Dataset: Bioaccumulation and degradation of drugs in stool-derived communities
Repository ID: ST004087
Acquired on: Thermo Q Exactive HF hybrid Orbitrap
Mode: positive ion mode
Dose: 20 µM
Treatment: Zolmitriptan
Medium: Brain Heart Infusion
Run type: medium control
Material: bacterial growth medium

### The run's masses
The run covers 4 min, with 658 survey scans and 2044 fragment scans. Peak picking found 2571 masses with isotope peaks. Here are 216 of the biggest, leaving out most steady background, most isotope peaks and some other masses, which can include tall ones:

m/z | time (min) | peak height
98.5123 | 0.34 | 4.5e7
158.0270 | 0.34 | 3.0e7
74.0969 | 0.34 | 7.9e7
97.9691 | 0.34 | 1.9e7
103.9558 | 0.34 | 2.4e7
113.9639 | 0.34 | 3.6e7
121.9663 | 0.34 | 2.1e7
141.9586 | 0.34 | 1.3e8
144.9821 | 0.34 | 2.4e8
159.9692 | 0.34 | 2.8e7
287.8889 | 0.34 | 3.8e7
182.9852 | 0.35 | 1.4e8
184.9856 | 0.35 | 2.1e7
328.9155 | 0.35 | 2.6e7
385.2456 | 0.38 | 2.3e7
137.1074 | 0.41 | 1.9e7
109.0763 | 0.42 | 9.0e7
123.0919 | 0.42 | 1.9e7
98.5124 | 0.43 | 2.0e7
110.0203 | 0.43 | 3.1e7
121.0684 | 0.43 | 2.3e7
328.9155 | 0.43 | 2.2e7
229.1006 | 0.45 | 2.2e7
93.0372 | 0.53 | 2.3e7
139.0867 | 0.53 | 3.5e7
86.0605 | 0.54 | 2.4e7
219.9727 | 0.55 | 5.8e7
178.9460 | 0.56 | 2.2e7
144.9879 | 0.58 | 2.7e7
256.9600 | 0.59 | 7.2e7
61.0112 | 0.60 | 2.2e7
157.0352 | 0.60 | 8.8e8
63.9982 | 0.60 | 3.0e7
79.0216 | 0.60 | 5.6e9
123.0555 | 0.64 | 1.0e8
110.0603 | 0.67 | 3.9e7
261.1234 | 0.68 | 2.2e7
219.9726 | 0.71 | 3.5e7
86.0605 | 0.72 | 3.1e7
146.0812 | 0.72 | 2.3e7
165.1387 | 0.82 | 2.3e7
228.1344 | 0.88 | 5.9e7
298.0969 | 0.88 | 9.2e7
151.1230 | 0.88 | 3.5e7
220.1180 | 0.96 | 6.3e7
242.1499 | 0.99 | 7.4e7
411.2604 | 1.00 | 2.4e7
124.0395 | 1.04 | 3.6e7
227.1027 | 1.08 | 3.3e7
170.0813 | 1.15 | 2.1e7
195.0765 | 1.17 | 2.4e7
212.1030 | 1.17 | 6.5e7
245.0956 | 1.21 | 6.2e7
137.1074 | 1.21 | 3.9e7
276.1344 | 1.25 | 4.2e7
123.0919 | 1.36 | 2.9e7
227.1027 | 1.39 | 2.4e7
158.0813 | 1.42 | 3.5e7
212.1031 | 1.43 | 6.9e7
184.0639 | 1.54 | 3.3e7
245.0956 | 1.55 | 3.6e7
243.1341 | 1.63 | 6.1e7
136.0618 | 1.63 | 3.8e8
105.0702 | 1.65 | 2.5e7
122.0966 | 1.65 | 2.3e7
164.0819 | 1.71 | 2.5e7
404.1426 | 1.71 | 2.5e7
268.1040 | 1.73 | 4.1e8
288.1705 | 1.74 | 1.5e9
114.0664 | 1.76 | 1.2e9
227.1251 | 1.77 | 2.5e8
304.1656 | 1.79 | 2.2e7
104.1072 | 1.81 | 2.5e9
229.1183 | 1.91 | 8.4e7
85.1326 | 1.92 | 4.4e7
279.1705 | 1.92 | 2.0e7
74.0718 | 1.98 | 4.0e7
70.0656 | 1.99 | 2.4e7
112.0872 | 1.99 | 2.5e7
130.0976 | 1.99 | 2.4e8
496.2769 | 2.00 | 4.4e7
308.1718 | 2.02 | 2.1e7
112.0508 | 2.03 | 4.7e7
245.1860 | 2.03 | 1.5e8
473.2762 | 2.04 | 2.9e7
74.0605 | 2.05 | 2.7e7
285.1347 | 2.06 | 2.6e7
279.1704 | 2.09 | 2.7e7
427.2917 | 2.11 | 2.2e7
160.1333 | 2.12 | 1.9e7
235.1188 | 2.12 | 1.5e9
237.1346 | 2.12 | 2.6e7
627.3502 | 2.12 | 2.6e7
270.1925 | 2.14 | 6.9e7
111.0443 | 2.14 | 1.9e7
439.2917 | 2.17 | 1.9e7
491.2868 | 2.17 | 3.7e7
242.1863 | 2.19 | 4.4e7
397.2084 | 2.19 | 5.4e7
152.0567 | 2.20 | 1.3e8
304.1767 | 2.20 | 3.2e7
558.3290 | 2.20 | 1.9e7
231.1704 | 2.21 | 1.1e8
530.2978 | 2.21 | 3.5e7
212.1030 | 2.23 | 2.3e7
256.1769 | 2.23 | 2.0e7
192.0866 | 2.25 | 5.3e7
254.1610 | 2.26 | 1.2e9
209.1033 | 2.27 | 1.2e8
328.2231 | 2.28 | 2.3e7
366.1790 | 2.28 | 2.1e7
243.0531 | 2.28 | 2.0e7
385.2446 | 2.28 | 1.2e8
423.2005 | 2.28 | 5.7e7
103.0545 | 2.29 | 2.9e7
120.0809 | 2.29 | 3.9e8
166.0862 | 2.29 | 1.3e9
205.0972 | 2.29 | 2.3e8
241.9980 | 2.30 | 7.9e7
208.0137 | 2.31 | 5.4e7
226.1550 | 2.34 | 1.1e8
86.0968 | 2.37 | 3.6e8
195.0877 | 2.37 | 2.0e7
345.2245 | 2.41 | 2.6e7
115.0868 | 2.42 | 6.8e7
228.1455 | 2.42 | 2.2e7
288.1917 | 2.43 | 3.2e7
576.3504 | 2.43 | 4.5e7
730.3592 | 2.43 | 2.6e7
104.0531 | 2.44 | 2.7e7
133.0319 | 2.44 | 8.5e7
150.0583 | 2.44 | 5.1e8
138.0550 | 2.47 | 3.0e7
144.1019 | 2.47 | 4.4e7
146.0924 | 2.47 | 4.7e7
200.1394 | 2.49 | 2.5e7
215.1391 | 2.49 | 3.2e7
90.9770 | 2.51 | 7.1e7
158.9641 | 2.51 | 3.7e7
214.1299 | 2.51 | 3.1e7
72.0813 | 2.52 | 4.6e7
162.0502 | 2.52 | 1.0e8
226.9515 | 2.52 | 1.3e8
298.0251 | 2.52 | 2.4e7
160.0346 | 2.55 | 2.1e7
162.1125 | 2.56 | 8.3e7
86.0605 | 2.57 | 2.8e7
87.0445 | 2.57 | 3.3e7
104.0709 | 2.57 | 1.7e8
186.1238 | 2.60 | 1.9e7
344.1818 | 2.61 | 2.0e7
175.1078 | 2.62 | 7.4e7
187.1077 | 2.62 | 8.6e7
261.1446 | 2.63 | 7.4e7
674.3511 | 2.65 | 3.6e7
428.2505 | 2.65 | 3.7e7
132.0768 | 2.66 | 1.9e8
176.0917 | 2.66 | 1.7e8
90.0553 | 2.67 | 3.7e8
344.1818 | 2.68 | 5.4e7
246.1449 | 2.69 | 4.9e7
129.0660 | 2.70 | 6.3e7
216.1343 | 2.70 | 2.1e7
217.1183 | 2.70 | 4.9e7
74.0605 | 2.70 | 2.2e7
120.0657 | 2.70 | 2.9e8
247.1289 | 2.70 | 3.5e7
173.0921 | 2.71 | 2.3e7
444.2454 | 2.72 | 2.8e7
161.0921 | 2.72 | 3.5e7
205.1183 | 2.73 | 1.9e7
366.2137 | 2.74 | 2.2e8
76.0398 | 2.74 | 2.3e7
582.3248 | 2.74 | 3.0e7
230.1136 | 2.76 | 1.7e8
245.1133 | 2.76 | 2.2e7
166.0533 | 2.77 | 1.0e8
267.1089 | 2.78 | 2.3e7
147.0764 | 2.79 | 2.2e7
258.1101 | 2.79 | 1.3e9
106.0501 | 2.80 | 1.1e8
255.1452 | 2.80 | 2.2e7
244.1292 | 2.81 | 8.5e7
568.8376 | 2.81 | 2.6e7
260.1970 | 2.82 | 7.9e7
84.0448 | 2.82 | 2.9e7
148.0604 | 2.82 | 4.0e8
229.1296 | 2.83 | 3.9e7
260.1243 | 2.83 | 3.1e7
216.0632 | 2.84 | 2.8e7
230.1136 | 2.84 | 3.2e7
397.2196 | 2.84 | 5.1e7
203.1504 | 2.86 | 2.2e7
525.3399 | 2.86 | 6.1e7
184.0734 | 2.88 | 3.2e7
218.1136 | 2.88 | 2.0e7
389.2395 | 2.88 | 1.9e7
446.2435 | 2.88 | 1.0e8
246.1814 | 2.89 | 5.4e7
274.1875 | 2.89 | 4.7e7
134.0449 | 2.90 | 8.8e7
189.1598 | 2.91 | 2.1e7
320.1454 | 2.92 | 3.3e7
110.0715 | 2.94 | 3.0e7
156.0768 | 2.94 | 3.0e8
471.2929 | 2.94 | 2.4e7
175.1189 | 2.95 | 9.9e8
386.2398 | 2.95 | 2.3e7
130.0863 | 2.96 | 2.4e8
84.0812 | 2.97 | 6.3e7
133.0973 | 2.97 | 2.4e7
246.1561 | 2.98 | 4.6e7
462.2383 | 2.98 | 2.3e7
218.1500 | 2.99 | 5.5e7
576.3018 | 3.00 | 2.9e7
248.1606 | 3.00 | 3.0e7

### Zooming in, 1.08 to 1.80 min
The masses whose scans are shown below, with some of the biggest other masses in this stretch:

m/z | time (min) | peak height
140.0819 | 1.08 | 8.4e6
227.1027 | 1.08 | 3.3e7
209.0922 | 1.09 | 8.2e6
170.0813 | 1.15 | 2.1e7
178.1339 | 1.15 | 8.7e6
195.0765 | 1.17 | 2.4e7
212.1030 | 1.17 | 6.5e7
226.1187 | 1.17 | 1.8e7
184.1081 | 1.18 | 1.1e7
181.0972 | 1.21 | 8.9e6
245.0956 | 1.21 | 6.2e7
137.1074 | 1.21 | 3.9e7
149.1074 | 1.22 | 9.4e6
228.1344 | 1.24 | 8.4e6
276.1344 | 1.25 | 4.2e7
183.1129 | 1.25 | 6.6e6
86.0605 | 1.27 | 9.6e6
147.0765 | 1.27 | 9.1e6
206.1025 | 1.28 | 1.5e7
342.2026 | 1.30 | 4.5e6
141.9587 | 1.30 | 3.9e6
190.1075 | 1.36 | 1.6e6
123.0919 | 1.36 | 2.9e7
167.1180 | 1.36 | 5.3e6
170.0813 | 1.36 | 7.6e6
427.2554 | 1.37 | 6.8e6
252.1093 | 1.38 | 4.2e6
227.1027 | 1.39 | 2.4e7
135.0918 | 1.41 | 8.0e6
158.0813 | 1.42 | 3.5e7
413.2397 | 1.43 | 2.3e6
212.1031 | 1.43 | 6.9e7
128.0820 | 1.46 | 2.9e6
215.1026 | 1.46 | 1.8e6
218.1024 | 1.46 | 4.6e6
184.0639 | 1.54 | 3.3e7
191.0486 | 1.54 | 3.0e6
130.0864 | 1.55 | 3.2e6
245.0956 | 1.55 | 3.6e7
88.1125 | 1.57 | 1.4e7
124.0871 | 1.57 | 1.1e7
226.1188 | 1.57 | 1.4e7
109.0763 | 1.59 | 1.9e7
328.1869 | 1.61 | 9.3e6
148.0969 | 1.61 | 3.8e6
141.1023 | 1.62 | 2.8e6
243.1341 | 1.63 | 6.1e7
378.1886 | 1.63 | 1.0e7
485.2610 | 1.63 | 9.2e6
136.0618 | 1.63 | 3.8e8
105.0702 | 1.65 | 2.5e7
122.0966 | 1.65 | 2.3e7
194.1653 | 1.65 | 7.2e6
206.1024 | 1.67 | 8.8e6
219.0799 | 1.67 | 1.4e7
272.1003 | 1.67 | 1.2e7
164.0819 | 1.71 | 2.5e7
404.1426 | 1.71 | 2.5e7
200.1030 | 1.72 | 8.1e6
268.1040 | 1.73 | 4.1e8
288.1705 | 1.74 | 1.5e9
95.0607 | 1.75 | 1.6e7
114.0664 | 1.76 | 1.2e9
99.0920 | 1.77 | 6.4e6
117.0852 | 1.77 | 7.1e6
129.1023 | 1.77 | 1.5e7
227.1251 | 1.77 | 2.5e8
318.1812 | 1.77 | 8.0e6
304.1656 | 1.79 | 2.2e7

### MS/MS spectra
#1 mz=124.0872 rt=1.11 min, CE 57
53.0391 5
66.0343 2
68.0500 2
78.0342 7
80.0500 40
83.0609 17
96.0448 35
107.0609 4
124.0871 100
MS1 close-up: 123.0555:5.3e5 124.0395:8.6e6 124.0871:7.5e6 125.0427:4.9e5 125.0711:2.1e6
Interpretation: Composition C6H10N3+; not identified further. This scan alone may not settle the call. The spectrum may be mixed.
Peak formulas, by exact mass: 124.0871 C6H10N3+ (precursor); 107.0609 C6H7N2+ (NH3 lost); 83.0609 C4H7N2+ (C2H3N lost); 80.0500 C5H6N+ (CH4N2 lost); 78.0342 C5H4N+ (CH6N2 lost); 68.0500 C4H6N+ (C2H4N2 lost); 53.0391 C4H5+ (C2H5N3 lost)

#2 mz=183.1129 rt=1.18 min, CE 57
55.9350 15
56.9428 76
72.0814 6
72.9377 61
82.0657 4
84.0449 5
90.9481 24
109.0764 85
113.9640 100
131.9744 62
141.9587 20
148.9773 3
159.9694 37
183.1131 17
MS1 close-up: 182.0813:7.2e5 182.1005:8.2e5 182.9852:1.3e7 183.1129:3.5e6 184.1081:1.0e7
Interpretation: Composition C9H15N2O2+; not identified further. Possibly formed in the source. Some main peaks are unassigned, so the spectrum may be mixed. The spectrum may be mixed.

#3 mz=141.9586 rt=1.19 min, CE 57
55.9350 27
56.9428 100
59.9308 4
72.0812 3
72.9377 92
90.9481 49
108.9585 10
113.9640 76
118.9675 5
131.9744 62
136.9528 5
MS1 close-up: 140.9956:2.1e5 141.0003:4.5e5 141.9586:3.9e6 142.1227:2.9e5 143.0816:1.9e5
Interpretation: Reads as inorganic or metal-containing ion.

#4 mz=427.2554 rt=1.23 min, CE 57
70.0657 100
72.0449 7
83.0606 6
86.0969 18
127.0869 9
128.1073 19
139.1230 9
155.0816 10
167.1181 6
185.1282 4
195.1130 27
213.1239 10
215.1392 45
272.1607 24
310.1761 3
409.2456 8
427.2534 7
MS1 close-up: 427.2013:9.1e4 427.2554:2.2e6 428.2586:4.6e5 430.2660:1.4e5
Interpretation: C20H35N4O6+; most likely C20H34N4O6 as [M+H]+. No structure assigned. Class: Polypeptides.
Structure candidates for C20H34N4O6 [M+H]+, most likely first: CC(=O)NC(CC(C)C)C(=O)NCC(=O)N1CCCC1C(=O)NC(C(=O)O)C(C)C (in silico): 0.12; other: 0.88
Peak formulas, by exact mass: 427.2534 C20H35N4O6+ (precursor); 409.2456 C20H33N4O5+ (H2O lost); 272.1607 C12H22N3O4+; 215.1392 C10H19N2O3+; 213.1239 C10H17N2O3+; 195.1130 C10H15N2O2+; 167.1181 C9H15N2O+; 155.0816 C7H11N2O2+; 139.1230 C8H15N2+; 128.1073 C7H14NO+; 127.0869 C6H11N2O+; 86.0969 C5H12N+; 83.0606 C4H7N2+; 72.0449 C3H6NO+; 70.0657 C4H8N+

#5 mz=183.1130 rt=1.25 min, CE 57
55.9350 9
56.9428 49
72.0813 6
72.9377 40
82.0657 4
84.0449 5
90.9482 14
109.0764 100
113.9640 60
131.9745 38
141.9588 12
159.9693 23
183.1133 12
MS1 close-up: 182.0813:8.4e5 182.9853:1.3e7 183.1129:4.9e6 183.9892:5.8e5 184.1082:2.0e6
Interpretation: Reads as inorganic or metal-containing ion. This scan alone may not settle the call. The spectrum may be mixed.

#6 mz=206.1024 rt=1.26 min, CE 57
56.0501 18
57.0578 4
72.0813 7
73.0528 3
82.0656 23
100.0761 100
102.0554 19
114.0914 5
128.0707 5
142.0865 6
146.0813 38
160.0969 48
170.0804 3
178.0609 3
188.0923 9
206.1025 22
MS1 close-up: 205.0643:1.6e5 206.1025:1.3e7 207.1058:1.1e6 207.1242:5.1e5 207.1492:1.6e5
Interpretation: Level 3: related to the [M+H]+ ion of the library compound, CC(=O)OC(C)C(NC(C)C(O)O)C(=O)O, with -CH2O (-30.0106 Da). That gives C8H15NO5 ([M+H]+). The link is tentative.
Peak formulas, by exact mass: 206.1025 C8H16NO5+ (precursor); 188.0923 C8H14NO4+ (H2O lost); 160.0969 C7H14NO3+ (CH2O2 lost); 146.0813 C6H12NO3+ (C2H4O2 lost); 142.0865 C7H12NO2+ (CH2O2 + H2O lost); 128.0707 C6H10NO2+ (C2H6O3 lost); 102.0554 C4H8NO2+; 100.0761 C5H10NO+; 82.0656 C5H8N+; 56.0501 C3H6N+

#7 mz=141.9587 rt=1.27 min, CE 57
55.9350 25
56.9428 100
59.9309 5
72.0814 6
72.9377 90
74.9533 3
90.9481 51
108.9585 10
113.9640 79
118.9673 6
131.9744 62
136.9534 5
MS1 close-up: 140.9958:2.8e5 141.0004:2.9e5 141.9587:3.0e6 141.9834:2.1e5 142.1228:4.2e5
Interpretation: Reads as inorganic or metal-containing ion.

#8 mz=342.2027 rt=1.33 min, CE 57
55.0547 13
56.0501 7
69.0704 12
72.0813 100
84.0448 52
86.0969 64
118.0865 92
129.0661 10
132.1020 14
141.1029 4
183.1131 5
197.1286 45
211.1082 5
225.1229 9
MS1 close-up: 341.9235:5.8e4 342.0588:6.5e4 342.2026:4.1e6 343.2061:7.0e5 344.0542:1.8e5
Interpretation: Composition C16H28N3O5+; not identified further. Class: Polypeptides.
Structure candidates, most likely first: Glu-Ile-Val, CCC(C)C(NC(=O)C(N)CCC(=O)O)C(=O)NC(C(=O)O)C(C)C as [M+H-H2O]+: 0.11; CCC(C)C(NC(=O)C1CCC(=O)N1)C(=O)NC(C(=O)O)C(C)C as [M+H]+ (in silico): 0.09; other: 0.80
Peak formulas, by exact mass: 211.1082 C10H15N2O3+; 197.1286 C10H17N2O2+; 183.1131 C9H15N2O2+; 132.1020 C6H14NO2+; 129.0661 C5H9N2O2+; 118.0865 C5H12NO2+; 86.0969 C5H12N+; 84.0448 C4H6NO+; 72.0813 C4H10N+; 69.0704 C5H9+; 56.0501 C3H6N+; 55.0547 C4H7+

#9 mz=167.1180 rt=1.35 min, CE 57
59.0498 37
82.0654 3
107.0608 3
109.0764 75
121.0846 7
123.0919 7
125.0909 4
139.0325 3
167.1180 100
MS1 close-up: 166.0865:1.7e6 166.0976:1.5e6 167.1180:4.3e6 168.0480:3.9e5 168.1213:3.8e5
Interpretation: Composition C9H15N2O+; not identified further.
Peak formulas, by exact mass: 167.1180 C9H15N2O+ (precursor); 123.0919 C7H11N2+ (C2H4O lost); 109.0764 C6H9N2+ (C3H6O lost); 107.0608 C6H7N2+ (C3H8O lost); 59.0498 C3H7O+

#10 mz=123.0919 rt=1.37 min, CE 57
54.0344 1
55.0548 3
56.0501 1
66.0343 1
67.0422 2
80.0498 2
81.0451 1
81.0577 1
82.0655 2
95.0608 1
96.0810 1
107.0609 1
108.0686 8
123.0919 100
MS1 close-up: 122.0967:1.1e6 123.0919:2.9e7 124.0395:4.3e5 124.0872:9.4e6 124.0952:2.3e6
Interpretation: Composition C7H11N2+; not identified further. Class: Diazines.
Peak formulas, by exact mass: 123.0919 C7H11N2+ (precursor); 108.0686 C6H8N2+•; 107.0609 C6H7N2+ (CH4 lost); 96.0810 C6H10N+ (HCN lost); 95.0608 C5H7N2+ (C2H4 lost); 82.0655 C5H8N+ (C2H3N lost); 81.0451 C4H5N2+ (C3H6 lost); 80.0498 C5H6N+ (C2H5N lost); 66.0343 C4H4N+ (C3H7N lost); 56.0501 C3H6N+ (C4H5N lost); 55.0548 C4H7+ (C3H4N2 lost); 54.0344 C3H4N+ (C4H7N lost)

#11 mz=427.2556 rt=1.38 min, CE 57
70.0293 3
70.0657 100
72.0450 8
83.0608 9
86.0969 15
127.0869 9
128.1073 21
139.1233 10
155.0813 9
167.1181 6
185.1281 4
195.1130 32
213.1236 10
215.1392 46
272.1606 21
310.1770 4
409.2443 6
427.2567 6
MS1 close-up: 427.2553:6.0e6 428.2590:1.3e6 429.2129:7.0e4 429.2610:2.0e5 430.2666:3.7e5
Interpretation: C20H35N4O6+; most likely C20H34N4O6 as [M+H]+. No structure assigned.
Structure candidates for C20H34N4O6 [M+H]+, most likely first: CC(=O)NC(CC(C)C)C(=O)NCC(=O)N1CCCC1C(=O)NC(C(=O)O)C(C)C (in silico): 0.12; other: 0.88
Peak formulas, by exact mass: 427.2567 C20H35N4O6+ (precursor); 310.1770 C15H24N3O4+; 272.1606 C12H22N3O4+; 215.1392 C10H19N2O3+; 213.1236 C10H17N2O3+; 195.1130 C10H15N2O2+; 167.1181 C9H15N2O+; 155.0813 C7H11N2O2+; 139.1233 C8H15N2+; 128.1073 C7H14NO+; 127.0869 C6H11N2O+; 86.0969 C5H12N+; 83.0608 C4H7N2+; 72.0450 C3H6NO+; 70.0657 C4H8N+

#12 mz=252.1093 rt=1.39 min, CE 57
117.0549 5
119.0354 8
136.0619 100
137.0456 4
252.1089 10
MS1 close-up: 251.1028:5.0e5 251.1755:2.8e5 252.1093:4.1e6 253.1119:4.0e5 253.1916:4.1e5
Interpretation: Putatively Deoxyadenosine (C10H13N5O3, [M+H]+): C(O)C1OC(n2cnc3c(N)ncnc32)CC1O The isomer 5'-deoxyadenosine (CC1OC(n2cnc3c(N)ncnc32)C(O)C1O) fits about as well.
Peak formulas, by exact mass: 252.1089 C10H14N5O3+ (precursor); 137.0456 C5H5N4O+; 136.0619 C5H6N5+; 119.0354 C5H3N4+

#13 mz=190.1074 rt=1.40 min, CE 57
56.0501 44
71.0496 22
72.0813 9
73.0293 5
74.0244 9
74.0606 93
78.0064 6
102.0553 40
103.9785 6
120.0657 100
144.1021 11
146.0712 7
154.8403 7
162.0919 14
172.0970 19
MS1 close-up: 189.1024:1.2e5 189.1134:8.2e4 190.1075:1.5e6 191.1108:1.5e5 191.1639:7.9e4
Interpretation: Composition C8H16NO4+; not identified further. Class: Carboxylic acids and derivatives.
Peak formulas, by exact mass: 172.0970 C8H14NO3+ (H2O lost); 144.1021 C7H14NO2+ (CH2O2 lost); 120.0657 C4H10NO3+ (C4H6O lost); 102.0553 C4H8NO2+ (C4H8O2 lost); 74.0606 C3H8NO+; 74.0244 C2H4NO2+; 73.0293 C3H5O2+; 72.0813 C4H10N+; 71.0496 C4H7O+; 56.0501 C3H6N+

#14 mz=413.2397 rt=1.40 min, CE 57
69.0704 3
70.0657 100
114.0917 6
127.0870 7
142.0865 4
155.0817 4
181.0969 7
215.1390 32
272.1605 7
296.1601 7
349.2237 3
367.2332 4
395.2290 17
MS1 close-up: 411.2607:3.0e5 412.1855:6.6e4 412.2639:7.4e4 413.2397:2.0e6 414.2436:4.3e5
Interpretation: C19H33N4O6+; most likely C19H32N4O6 as [M+H]+. No structure assigned. Class: Polypeptides.
Structure candidates for C19H32N4O6 [M+H]+, most likely first: CCC(C)C(NC=O)C(=O)NCC(=O)N1CCCC1C(=O)NC(C(=O)O)C(C)C (in silico): 0.17; other: 0.83
Peak formulas, by exact mass: 395.2290 C19H31N4O5+ (H2O lost); 272.1605 C12H22N3O4+; 215.1390 C10H19N2O3+; 181.0969 C9H13N2O2+; 155.0817 C7H11N2O2+; 127.0870 C6H11N2O+; 114.0917 C6H12NO+; 70.0657 C4H8N+

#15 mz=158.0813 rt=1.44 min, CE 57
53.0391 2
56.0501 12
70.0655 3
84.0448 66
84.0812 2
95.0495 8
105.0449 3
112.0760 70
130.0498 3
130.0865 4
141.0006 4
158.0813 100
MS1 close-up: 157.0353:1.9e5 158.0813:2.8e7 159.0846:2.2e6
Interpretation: Composition C7H12NO3+; not identified further.
Structure candidates for C7H11NO3 [M+H]+, most likely first: 1-ethyl-5-oxopyrrolidine-2-carboxylic acid, CCN1C(=O)CCC1C(=O)O: 0.13; other: 0.87
Peak formulas, by exact mass: 158.0813 C7H12NO3+ (precursor); 130.0865 C6H12NO2+ (CO lost); 130.0498 C5H8NO3+ (C2H4 lost); 112.0760 C6H10NO+ (CH2O2 lost); 95.0495 C6H7O+ (CH5NO2 lost); 84.0448 C4H6NO+ (C3H6O2 lost); 56.0501 C3H6N+

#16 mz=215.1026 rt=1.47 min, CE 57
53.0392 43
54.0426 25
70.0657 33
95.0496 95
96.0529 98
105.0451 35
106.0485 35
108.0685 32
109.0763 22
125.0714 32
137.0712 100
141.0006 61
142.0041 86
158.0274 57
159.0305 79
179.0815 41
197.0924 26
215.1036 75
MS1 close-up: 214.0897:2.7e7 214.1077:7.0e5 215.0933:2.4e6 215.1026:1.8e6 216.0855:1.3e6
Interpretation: C9H15N2O4+; most likely C9H14N2O4 as [M+H]+. No structure assigned. Class: Diazines.
Structure candidates for C9H14N2O4 [M+H]+, most likely first: 1-(5-methylpyrazin-2-yl)butane-1,2,3,4-tetrol, Cc1cnc(C(O)C(O)C(O)CO)cn1: 0.13; 1-(6-methylpyrazin-2-yl)butane-1,2,3,4-tetrol, Cc1cncc(C(O)C(O)C(O)CO)n1: 0.10; other: 0.77
Peak formulas, by exact mass: 215.1036 C9H15N2O4+ (precursor); 197.0924 C9H13N2O3+ (H2O lost); 179.0815 C9H11N2O2+ (2 H2O lost); 137.0712 C7H9N2O+ (C2H6O3 lost); 125.0714 C6H9N2O+ (C3H6O3 lost); 109.0763 C6H9N2+; 108.0685 C6H8N2+•; 105.0451 C6H5N2+; 95.0496 C6H7O+; 70.0657 C4H8N+; 53.0392 C4H5+

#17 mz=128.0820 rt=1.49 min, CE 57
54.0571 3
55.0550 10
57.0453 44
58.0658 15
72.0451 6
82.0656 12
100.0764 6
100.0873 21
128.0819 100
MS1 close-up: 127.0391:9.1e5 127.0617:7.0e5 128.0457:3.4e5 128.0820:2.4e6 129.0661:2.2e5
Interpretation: Composition C5H10N3O+; not identified further.
Structure candidates for C5H9N3O [M+H]+, most likely first: 2-imino-1,5-dimethylimidazolidin-4-one, CC1C(=O)NC(=N)N1C: 0.08; 2-imino-1,3-dimethylimidazolidin-4-one, CN1CC(=O)N(C)C1=N: 0.06; 5-methyl-2-methyliminoimidazolidin-4-one, CN=C1NC(=O)C(C)N1: 0.05; other: 0.81
Peak formulas, by exact mass: 128.0819 C5H10N3O+ (precursor); 100.0873 C4H10N3+ (CO lost); 72.0451 C3H6NO+ (C2H4N2 lost); 58.0658 C3H8N+ (C2H2N2O lost); 57.0453 C2H5N2+ (C3H5NO lost); 55.0550 C4H7+ (CH3N3O lost)

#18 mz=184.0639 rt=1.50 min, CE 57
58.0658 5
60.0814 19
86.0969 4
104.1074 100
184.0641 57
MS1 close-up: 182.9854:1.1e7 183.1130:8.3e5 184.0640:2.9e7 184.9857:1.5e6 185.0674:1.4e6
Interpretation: Composition C5H14NO4S+; not identified further. Class: Organic sulfuric acids and derivatives.
Peak formulas, by exact mass: 184.0641 C5H14NO4S+ (precursor); 104.1074 C5H14NO+ (SO3 lost); 60.0814 C3H10N+; 58.0658 C3H8N+

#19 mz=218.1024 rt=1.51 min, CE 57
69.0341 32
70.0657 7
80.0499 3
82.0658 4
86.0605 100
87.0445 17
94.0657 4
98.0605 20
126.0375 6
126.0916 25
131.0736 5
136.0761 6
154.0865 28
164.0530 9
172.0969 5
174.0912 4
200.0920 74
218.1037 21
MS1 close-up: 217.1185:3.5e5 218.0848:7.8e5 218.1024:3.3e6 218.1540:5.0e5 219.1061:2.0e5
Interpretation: C9H16NO5+; most likely C9H15NO5 as [M+H]+. No structure assigned.
Peak formulas, by exact mass: 218.1037 C9H16NO5+ (precursor); 200.0920 C9H14NO4+ (H2O lost); 172.0969 C8H14NO3+ (CH2O2 lost); 154.0865 C8H12NO2+ (CH2O2 + H2O lost); 136.0761 C8H10NO+; 126.0916 C7H12NO+ (C2H4O4 lost); 98.0605 C5H8NO+; 94.0657 C6H8N+; 87.0445 C4H7O2+; 86.0605 C4H8NO+; 82.0658 C5H8N+; 70.0657 C4H8N+; 69.0341 C4H5O+

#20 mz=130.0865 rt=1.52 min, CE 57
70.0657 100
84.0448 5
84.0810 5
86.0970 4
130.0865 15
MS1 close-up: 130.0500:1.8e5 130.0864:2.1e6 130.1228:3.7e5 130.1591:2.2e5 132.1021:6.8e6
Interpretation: Composition C6H12NO2+; not identified further.
Structure candidates for C6H11NO2 [M+H]+, most likely first: O=C(O)CC1CCCN1: 0.11; other: 0.89
Peak formulas, by exact mass: 130.0865 C6H12NO2+ (precursor); 86.0970 C5H12N+ (CO2 lost); 84.0810 C5H10N+ (CH2O2 lost); 84.0448 C4H6NO+ (C2H6O lost); 70.0657 C4H8N+ (C2H4O2 lost)

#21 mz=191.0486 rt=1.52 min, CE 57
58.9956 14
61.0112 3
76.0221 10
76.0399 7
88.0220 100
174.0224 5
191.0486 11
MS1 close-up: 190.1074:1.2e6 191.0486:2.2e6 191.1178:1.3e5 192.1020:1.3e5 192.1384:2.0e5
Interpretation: C6H11N2O3S+; most likely C6H10N2O3S as [M+H]+. No structure assigned. Class: Carboxylic acids and derivatives.
Structure candidates for C6H10N2O3S [M+H]+, most likely first: 2-[[(4R)-1,3-thiazolidine-4-carbonyl]amino]acetic acid, O=C(O)CNC(=O)C1CSCN1 (in silico): 0.19; other: 0.81
Peak formulas, by exact mass: 191.0486 C6H11N2O3S+ (precursor); 174.0224 C6H8NO3S+ (NH3 lost); 88.0220 C3H6NS+; 76.0399 C2H6NO2+; 76.0221 C2H6NS+; 58.9956 C2H3S+

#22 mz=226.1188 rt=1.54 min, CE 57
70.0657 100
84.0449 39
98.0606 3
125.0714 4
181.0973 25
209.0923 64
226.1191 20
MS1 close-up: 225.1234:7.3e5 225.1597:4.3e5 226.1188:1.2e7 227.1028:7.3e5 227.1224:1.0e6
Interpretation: C10H16N3O3+; most likely C10H15N3O3 as [M+H]+. No structure assigned. Class: Carboxylic acids and derivatives.
Structure candidates for C10H15N3O3 [M+H]+, most likely first: NC(=O)CCC1NC(=O)C2CCCN2C1=O (in silico): 0.20; NC(=O)C1CCC(=O)N2CCCC2C(=O)N1: 0.04; NC(=O)C1CCCN1C(=O)C1CCC(=O)N1: 0.03; other: 0.73
Peak formulas, by exact mass: 226.1191 C10H16N3O3+ (precursor); 209.0923 C10H13N2O3+ (NH3 lost); 181.0973 C9H13N2O2+ (CH3NO lost); 125.0714 C6H9N2O+; 84.0449 C4H6NO+; 70.0657 C4H8N+

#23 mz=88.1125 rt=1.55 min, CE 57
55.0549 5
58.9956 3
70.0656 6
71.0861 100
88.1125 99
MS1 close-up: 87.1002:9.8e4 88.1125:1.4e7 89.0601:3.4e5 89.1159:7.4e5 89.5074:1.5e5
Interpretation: Composition C5H14N+; not identified further. Class: Organonitrogen compounds.
Peak formulas, by exact mass: 88.1125 C5H14N+ (precursor); 71.0861 C5H11+ (NH3 lost)

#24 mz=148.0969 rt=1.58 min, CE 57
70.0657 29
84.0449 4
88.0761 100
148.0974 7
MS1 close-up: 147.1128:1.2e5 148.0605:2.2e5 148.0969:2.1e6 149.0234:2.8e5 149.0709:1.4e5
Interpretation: Composition C6H14NO3+; not identified further. Class: Carboxylic acids and derivatives.
Peak formulas, by exact mass: 148.0974 C6H14NO3+ (precursor); 88.0761 C4H10NO+ (C2H4O2 lost); 84.0449 C4H6NO+; 70.0657 C4H8N+ (C2H6O3 lost)

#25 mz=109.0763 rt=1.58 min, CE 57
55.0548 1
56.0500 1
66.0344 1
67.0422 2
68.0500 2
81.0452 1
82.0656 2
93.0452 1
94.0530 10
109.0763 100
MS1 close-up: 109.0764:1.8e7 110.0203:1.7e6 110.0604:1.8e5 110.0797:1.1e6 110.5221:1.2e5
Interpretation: Composition C6H9N2+; not identified further. Class: Diazines.
Peak formulas, by exact mass: 109.0763 C6H9N2+ (precursor); 94.0530 C5H6N2+•; 93.0452 C5H5N2+ (CH4 lost); 82.0656 C5H8N+ (HCN lost); 81.0452 C4H5N2+ (C2H4 lost); 68.0500 C4H6N+ (C2H3N lost); 66.0344 C4H4N+ (C2H5N lost); 56.0500 C3H6N+ (C3H3N lost); 55.0548 C4H7+ (C2H2N2 lost)

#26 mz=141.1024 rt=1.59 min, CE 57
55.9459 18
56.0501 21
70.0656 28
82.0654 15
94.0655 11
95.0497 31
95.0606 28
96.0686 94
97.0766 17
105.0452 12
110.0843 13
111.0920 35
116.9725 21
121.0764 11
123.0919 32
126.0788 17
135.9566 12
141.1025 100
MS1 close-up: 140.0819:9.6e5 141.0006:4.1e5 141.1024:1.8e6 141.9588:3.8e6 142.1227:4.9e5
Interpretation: Composition C7H13N2O+; not identified further. Possibly formed in the source.
Peak formulas, by exact mass: 141.1025 C7H13N2O+ (precursor); 123.0919 C7H11N2+ (H2O lost); 111.0920 C6H11N2+ (CH2O lost); 97.0766 C5H9N2+ (C2H4O lost); 95.0606 C5H7N2+ (C2H6O lost); 95.0497 C6H7O+ (CH6N2 lost); 94.0655 C6H8N+ (CH5NO lost); 82.0654 C5H8N+ (C2H5NO lost); 70.0656 C4H8N+ (C3H5NO lost); 56.0501 C3H6N+ (C4H7NO lost)

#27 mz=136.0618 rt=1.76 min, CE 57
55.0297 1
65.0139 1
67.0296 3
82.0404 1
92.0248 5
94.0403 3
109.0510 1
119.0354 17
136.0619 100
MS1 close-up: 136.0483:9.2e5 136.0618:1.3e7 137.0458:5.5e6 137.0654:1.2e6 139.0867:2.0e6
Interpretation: Composition C5H6N5+; not identified further. Class: Imidazopyrimidines. Possibly formed in the source.
Peak formulas, by exact mass: 136.0619 C5H6N5+ (precursor); 119.0354 C5H3N4+ (NH3 lost); 109.0510 C4H5N4+ (HCN lost); 94.0403 C4H4N3+ (CH2N2 lost); 92.0248 C4H2N3+ (CH4N2 lost); 82.0404 C3H4N3+ (C2H2N2 lost); 67.0296 C3H3N2+ (C2H3N3 lost)

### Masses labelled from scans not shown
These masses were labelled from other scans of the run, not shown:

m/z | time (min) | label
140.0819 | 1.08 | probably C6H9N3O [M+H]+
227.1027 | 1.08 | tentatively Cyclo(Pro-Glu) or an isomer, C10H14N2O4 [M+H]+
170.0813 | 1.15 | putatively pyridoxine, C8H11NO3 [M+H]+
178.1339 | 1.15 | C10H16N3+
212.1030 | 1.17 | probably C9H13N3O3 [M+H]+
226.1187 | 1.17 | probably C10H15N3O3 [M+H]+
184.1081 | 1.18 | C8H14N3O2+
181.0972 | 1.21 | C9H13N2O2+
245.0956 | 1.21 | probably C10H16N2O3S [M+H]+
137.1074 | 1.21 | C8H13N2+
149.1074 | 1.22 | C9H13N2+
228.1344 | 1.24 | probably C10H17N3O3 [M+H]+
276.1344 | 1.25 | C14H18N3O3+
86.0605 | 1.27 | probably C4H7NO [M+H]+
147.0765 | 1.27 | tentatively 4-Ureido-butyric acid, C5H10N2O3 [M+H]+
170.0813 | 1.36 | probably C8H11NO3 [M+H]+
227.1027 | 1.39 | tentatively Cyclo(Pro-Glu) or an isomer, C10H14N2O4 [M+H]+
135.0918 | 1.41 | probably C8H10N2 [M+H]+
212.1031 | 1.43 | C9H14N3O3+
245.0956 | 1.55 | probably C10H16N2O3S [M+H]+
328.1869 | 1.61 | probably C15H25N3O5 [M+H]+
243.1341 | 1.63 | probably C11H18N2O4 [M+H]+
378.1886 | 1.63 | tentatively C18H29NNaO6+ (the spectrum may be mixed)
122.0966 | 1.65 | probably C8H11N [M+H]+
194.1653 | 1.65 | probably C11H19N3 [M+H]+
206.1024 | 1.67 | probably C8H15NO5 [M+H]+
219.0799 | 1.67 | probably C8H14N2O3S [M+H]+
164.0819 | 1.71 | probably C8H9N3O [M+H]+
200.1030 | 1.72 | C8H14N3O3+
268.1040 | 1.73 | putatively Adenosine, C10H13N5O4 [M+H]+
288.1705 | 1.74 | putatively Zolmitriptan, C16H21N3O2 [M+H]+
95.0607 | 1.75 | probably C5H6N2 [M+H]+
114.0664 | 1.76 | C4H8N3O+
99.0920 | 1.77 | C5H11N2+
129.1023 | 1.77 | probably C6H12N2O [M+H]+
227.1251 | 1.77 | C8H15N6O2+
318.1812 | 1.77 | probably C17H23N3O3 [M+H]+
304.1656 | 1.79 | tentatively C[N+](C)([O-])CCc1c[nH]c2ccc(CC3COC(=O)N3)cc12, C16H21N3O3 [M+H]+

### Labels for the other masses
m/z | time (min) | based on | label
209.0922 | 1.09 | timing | probably [M+H-H2O]+ of the molecule that gives 227.1027 (tentatively Cyclo(Pro-Glu) or an isomer)
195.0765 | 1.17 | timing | probably [M+H-NH3]+ of the molecule that gives 212.1030 (C9H13N3O3)
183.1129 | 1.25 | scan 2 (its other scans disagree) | probably C9H15N2O2+ (the spectrum may be mixed)
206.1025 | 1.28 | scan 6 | probably C8H15NO5 [M+H]+
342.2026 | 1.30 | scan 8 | C16H28N3O5+
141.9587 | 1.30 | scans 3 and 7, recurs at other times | probably an inorganic or metal-containing ion (perhaps background, or a peak's tail)
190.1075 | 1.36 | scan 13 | C8H16NO4+
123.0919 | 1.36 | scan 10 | C7H11N2+
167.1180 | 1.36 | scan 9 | C9H15N2O+
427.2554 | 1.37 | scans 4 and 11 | probably C20H34N4O6 [M+H]+
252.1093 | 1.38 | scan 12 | putatively Deoxyadenosine or an isomer, C10H13N5O3 [M+H]+
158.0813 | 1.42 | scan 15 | C7H12NO3+
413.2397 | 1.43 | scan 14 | probably C19H32N4O6 [M+H]+
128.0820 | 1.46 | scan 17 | C5H10N3O+
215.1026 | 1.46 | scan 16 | probably C9H14N2O4 [M+H]+
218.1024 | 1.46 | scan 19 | probably C9H15NO5 [M+H]+
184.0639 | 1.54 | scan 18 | C5H14NO4S+
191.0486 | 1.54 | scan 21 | probably C6H10N2O3S [M+H]+
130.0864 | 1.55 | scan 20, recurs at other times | C6H12NO2+ (perhaps background, or a peak's tail)
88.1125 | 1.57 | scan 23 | C5H14N+
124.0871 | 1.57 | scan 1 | probably C6H10N3+ (the spectrum may be mixed)
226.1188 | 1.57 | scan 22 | probably C10H15N3O3 [M+H]+
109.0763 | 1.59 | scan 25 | C6H9N2+
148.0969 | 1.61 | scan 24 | C6H14NO3+
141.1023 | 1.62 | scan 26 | C7H13N2O+
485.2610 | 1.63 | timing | probably [2M+H]+ of the molecule that gives 243.1341 (C11H18N2O4)
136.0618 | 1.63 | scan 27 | C5H6N5+
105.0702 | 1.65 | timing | probably [M+H-NH3]+ of the molecule that gives 122.0966 (C8H11N)
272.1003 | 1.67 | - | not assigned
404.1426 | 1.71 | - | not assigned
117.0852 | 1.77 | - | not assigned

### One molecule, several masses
- At 1.08 min, 2 masses probably come from one molecule, tentatively Cyclo(Pro-Glu) or an isomer (C10H14N2O4): 227.1027 [M+H]+ and 209.0922 [M+H-H2O]+.
- At 1.17 min, 2 masses probably come from one molecule, C9H13N3O3: 212.1030 [M+H]+ and 195.0765 [M+H-NH3]+.
- At 1.63 min, 2 masses probably come from one molecule, C11H18N2O4: 243.1341 [M+H]+ and 485.2610 [2M+H]+.
- At 1.65 min, 2 masses probably come from one molecule, C8H11N: 122.0966 [M+H]+ and 105.0702 [M+H-NH3]+.